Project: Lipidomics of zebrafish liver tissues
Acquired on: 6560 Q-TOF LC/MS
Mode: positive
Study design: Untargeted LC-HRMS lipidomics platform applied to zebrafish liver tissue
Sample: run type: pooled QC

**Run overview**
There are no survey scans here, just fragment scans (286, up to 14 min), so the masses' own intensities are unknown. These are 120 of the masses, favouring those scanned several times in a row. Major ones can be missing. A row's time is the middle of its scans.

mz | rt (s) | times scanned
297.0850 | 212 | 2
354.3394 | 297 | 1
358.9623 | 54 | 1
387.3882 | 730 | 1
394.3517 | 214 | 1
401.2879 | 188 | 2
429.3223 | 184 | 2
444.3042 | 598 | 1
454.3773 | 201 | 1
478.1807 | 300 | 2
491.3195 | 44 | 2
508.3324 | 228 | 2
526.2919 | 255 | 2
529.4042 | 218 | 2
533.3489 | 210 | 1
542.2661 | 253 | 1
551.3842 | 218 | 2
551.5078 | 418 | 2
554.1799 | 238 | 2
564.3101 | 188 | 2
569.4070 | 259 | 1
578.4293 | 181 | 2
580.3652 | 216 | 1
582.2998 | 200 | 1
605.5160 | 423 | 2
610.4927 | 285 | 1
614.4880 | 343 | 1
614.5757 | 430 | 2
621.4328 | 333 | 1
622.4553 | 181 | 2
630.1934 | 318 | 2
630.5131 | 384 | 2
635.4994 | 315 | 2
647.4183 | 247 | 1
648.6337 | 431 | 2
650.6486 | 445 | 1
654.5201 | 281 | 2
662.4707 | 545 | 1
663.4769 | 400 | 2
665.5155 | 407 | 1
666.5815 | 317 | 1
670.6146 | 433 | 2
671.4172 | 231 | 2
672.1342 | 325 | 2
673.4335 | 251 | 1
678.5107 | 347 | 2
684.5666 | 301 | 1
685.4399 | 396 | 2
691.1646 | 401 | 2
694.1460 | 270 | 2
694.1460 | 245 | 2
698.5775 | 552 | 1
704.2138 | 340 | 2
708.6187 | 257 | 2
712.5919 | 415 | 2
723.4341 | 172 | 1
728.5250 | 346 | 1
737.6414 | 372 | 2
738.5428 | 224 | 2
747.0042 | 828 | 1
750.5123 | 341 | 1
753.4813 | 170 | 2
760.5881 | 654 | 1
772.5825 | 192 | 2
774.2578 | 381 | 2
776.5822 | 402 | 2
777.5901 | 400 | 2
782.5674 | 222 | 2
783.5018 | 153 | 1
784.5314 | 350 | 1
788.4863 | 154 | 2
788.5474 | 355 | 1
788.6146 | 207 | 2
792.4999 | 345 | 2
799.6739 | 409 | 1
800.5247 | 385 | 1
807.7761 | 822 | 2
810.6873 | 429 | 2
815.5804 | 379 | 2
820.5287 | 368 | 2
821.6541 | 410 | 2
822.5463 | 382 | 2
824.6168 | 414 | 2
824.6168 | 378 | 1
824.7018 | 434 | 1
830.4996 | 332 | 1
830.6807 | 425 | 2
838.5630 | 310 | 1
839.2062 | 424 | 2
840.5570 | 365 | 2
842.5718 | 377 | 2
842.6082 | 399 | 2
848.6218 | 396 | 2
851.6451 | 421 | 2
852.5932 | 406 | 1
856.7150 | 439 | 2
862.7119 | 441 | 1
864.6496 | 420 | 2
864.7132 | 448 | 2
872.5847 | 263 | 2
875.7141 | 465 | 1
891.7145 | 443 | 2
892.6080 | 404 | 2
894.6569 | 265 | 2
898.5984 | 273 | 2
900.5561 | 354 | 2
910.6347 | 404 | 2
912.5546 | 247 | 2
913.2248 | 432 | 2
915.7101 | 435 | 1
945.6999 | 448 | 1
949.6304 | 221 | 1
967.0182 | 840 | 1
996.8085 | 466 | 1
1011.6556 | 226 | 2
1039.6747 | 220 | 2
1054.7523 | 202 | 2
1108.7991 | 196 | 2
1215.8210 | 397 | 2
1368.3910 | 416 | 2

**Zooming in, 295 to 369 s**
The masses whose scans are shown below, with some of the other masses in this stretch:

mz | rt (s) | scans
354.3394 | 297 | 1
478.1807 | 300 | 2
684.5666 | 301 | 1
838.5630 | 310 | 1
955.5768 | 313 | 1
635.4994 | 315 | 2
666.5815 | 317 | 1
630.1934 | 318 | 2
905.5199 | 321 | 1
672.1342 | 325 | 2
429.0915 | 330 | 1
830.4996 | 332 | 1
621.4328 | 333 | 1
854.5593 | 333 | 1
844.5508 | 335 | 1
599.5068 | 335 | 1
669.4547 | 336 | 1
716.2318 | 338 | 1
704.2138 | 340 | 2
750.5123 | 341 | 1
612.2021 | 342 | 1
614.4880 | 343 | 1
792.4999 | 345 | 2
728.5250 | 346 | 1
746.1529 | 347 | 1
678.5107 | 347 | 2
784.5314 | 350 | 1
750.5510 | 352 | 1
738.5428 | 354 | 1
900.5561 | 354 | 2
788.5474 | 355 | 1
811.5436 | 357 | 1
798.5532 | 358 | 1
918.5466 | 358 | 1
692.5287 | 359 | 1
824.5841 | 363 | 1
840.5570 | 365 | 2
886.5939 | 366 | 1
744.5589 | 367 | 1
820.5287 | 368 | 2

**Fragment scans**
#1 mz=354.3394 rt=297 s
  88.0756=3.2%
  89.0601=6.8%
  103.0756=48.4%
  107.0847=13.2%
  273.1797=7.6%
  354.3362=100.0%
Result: Best ion formula, uncertain: C22H44NO2+. Estimated probability 0.79.
Peaks:
- 88.0756: C4H10NO+
- 103.0756: C5H11O2+
- 107.0847: C8H11+
- 354.3362: C22H44NO2+ precursor

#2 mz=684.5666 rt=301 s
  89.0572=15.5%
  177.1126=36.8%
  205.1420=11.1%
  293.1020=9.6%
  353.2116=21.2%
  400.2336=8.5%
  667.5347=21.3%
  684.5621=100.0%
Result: Best ion formula, uncertain: C36H78NO10+. Estimated probability 0.63.
Peaks:
- 205.1420: C10H21O4+
- 667.5347: C36H75O10+
- 684.5621: C36H78NO10+ precursor
Structure candidates for C36H74O10 [M+NH4]+, most likely first:
- CCCCCCCCCCCCCCCCCCOCCOCCOCCOCCOCCOCCOCCOCCOCCO 0.21
- not listed 0.79

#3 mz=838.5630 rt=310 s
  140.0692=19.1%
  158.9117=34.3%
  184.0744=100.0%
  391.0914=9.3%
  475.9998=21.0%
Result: Best ion formula, uncertain: C46H81NO10P+. Estimated probability 0.67. Class: Glycerophospholipids.
Peaks:
- 391.0914: C19H20O7P+

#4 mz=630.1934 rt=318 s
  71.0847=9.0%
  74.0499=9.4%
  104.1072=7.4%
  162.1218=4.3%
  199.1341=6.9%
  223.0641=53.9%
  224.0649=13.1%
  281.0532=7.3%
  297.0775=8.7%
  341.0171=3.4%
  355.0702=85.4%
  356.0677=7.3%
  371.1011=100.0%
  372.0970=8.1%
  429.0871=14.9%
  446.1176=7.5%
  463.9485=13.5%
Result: Reads as siloxane background ion. Estimated probability 0.95.

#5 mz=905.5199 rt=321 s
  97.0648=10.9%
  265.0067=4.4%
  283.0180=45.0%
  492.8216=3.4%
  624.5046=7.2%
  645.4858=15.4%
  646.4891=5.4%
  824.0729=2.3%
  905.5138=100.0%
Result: [M+Na]+ of PI 38:6, C47H79O13P. Estimated probability 0.92.
Peaks:
- 97.0648: C6H9O+
- 265.0067: C6H11NaO8P+
- 283.0180: C6H13NaO9P+
- 905.5138: C47H79NaO13P+ precursor

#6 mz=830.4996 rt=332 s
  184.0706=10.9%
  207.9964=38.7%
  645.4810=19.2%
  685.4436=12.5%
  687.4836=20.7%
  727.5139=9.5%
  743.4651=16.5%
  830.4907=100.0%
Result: C44H74NNaO10P+; most likely C44H74NO10P as [M+Na]+. No structure assigned. Estimated probability 0.90.

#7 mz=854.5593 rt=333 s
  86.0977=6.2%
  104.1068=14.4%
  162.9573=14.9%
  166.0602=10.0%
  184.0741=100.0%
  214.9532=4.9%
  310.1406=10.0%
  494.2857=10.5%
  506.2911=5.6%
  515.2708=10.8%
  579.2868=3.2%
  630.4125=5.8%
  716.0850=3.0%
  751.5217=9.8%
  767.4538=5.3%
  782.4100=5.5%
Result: Best ion formula, uncertain: C46H81NO11P+. Estimated probability 0.82.
Peaks:
- 104.1068: C5H14NO+
- 184.0741: C5H15NO4P+
- 310.1406: C12H25NO6P+
- 494.2857: C23H45NO8P+
- 630.4125: C33H61NO8P+
Structure candidates for C46H80NO11P [M+H]+, most likely first:
- PC(18:4(6Z,9Z,12Z,15Z)/PGF1alpha), CCC=CCC=CCC=CCC=CCCCCC(=O)OCC(COP(=O)([O-])OCC[N+](C)(C)C)OC(=O)CCCCCCC1C(O)CC(O)C1C=CC(O)CCCCC 0.13
- CCC=CCC(O)C=CC1C2CC(OO2)C1CC=CCCCC(=O)OC(COC(=O)CCCCCCCC=CCCCCCCCC)COP(=O)([O-])OCC[N+](C)(C)C 0.05
- not listed 0.82

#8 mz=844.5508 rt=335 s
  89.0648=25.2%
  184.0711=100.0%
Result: Best ion formula, uncertain: C46H80NNaO9P+. A better scan would help confirm this. Estimated probability 0.78.

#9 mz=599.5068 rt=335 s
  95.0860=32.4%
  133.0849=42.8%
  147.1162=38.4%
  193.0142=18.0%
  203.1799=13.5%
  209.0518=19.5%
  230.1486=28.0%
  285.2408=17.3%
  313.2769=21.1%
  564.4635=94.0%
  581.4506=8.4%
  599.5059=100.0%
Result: Best ion formula, uncertain: C39H67O4+. A better scan would help confirm this.

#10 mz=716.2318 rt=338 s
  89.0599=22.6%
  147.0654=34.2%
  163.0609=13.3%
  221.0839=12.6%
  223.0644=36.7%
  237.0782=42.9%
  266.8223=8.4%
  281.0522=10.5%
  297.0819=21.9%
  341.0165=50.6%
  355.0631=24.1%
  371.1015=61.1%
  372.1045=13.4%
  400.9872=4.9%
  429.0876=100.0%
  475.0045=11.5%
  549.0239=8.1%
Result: Reads as siloxane background ion. Estimated probability 0.95.

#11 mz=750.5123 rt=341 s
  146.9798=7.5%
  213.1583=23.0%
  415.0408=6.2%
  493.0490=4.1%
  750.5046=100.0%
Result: Best ion formula, uncertain: C40H74NNaO8P+. Another ion of the same compound would help confirm this.

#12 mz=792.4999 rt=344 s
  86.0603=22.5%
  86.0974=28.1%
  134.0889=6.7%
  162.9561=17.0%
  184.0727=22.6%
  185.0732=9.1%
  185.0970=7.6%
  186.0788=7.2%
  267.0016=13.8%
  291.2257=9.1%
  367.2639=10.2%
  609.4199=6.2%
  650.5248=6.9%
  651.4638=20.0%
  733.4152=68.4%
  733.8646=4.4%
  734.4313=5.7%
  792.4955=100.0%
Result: Small ions: 86.0974 C5H12N+, 86.0603 C4H8NO+.

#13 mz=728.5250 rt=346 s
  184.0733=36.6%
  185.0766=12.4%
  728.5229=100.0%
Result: C40H75NO8P+; most likely C40H74NO8P as [M+H]+. No structure assigned. A better scan would help confirm this. Estimated probability 0.81.
Peaks:
- 184.0733: C5H15NO4P+
- 728.5229: C40H75NO8P+ precursor

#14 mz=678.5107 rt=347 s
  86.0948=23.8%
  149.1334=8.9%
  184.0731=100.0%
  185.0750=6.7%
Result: C36H73NO8P+; most likely C36H72NO8P as [M+H]+. No structure assigned. Estimated probability 0.99.
Peaks:
- 184.0731: C5H15NO4P+

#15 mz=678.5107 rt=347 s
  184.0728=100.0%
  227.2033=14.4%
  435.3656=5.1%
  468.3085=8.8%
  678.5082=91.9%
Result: Likely the lipid PC 28:0 (C36H72NO8P, [M+H]+). Estimated probability 0.90.
Peaks:
- 184.0728: C5H15NO4P+
- 468.3085: C22H47NO7P+
- 678.5082: C36H73NO8P+ precursor

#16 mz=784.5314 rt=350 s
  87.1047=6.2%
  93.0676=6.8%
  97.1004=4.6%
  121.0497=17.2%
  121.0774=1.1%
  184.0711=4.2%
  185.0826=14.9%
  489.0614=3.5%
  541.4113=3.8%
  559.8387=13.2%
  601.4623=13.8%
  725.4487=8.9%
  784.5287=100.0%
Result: Tentatively the lipid PC O-36:7 (C44H76NO7P, [M+Na]+). A better scan would help confirm this. Estimated probability 0.69.
Peaks:
- 97.1004: C7H13+
- 121.0497: C4H9O4+
- 185.0826: C12H11NO+•
- 725.4487: C41H67NaO7P+
- 784.5287: C44H76NNaO7P+ precursor

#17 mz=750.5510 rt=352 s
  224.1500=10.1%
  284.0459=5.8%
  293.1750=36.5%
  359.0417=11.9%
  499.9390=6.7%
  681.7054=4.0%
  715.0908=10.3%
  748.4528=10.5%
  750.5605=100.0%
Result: Formula candidates: C43H77NO7P+ 0.14.

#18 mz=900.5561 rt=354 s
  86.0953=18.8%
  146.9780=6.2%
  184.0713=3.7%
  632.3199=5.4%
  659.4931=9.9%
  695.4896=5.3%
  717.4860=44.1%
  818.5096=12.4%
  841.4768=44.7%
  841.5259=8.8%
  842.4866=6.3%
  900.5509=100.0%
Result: Tentatively the lipid PC 44:12 (C52H80NO8P, [M+Na]+). Estimated probability 0.70.
Peaks:
- 86.0953: C5H12N+
- 841.4768: C49H71NaO8P+
- 842.4866: C49H72NaO8P+•
- 900.5509: C52H80NNaO8P+ precursor

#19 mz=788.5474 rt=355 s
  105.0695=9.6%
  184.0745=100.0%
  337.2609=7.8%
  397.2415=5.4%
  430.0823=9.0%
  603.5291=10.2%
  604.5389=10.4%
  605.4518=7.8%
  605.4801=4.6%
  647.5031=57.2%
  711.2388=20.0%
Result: C42H79NO10P+; most likely C42H78NO10P as [M+H]+. No structure assigned. Estimated probability 0.98. Class: Glycerophospholipids.
Peaks:
- 105.0695: C8H9+
- 604.5389: C35H75NO4P+

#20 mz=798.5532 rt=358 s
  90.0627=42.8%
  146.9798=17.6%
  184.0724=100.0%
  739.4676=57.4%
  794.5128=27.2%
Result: Best ion formula, uncertain: C45H78NNaO7P+. Another ion of the same compound would help confirm this. Estimated probability 0.54.
Peaks:
- 739.4676: C42H69NaO7P+

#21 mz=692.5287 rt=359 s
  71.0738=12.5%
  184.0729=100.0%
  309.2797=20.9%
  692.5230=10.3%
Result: Likely the lipid PC 29:0 (C37H74NO8P, [M+H]+). Estimated probability 0.85.
Peaks:
- 184.0729: C5H15NO4P+
- 309.2797: C20H37O2+
- 692.5230: C37H75NO8P+ precursor

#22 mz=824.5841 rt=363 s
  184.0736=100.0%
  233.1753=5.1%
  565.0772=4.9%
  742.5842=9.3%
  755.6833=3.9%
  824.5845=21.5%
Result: C46H83NO9P+; most likely C46H82NO9P as [M+H]+. No structure assigned. Estimated probability 0.81.
Peaks:
- 184.0736: C5H15NO4P+
- 233.1753: C12H25O4+
- 824.5845: C46H83NO9P+ precursor

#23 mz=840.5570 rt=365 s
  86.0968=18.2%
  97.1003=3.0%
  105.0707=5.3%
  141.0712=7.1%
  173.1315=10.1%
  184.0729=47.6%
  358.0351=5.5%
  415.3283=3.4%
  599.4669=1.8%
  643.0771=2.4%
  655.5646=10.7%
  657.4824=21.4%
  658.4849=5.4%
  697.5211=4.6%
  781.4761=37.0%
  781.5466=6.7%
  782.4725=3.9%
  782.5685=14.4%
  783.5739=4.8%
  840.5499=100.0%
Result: Best ion formula, uncertain: C47H80NNaO8P+. Estimated probability 0.77. Class: Glycerophospholipids.
Peaks:
- 86.0968: C5H12N+
- 97.1003: C7H13+
- 105.0707: C8H9+
- 173.1315: C13H17+
- 781.4761: C44H71NaO8P+
- 781.5466: C46H79NaO6P+
- 782.4725: C43H70NNaO8P+
- 840.5499: C47H80NNaO8P+ precursor

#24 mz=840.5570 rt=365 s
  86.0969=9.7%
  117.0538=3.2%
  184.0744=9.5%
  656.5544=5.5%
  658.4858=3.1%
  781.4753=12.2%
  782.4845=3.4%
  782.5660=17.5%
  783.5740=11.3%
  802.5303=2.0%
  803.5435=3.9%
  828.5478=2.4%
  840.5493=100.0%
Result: Best ion formula, uncertain: C47H80NNaO8P+. A better scan would help confirm this. Estimated probability 0.75.
Peaks:
- 86.0969: C5H12N+
- 117.0538: C5H9O3+
- 781.4753: C44H71NaO8P+
- 782.4845: C44H72NaO8P+•
- 802.5303: C44H78NNaO8P+
- 840.5493: C47H80NNaO8P+ precursor

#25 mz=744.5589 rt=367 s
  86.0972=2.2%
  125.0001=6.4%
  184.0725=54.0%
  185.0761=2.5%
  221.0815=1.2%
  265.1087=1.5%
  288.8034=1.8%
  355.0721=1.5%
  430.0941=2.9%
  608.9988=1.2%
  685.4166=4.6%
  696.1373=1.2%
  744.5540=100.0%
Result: The ion is C41H79NO8P+. Estimated probability 1.00.
Peaks:
- 86.0972: C5H12N+
- 125.0001: C2H6O4P+
- 184.0725: C5H15NO4P+
- 744.5540: C41H79NO8P+ precursor

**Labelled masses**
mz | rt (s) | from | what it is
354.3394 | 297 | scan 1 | tentatively C22H44NO2+
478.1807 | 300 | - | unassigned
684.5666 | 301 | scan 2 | tentatively C36H78NO10+
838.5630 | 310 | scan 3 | tentatively C46H81NO10P+
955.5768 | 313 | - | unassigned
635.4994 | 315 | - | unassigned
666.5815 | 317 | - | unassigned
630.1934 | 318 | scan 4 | probably a siloxane background ion
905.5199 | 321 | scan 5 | PI 38:6, C47H79O13P [M+Na]+
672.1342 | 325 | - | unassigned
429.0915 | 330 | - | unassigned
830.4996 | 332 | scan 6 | probably C44H74NO10P [M+Na]+
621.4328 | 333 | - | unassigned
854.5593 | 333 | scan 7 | tentatively C46H81NO11P+
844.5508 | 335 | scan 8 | tentatively C46H80NNaO9P+
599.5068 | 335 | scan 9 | tentatively C39H67O4+
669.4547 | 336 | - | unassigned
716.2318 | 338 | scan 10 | probably a siloxane background ion
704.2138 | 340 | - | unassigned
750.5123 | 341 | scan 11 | tentatively C40H74NNaO8P+
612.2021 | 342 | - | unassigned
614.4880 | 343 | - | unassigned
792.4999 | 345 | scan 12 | unassigned
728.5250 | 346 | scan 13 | probably C40H74NO8P [M+H]+
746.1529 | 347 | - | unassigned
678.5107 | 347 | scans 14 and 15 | likely PC 28:0, C36H72NO8P [M+H]+
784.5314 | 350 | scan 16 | tentatively PC O-36:7, C44H76NO7P [M+Na]+
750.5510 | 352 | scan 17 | unassigned
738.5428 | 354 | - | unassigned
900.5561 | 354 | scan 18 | tentatively PC 44:12, C52H80NO8P [M+Na]+
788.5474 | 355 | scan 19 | probably C42H78NO10P [M+H]+
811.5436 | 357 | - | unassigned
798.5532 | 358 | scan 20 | tentatively C45H78NNaO7P+
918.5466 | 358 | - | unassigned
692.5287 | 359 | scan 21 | likely PC 29:0, C37H74NO8P [M+H]+
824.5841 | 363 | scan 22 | probably C46H82NO9P [M+H]+
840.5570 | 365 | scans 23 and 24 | tentatively C47H80NNaO8P+
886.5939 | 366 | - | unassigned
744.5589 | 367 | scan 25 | C41H79NO8P+
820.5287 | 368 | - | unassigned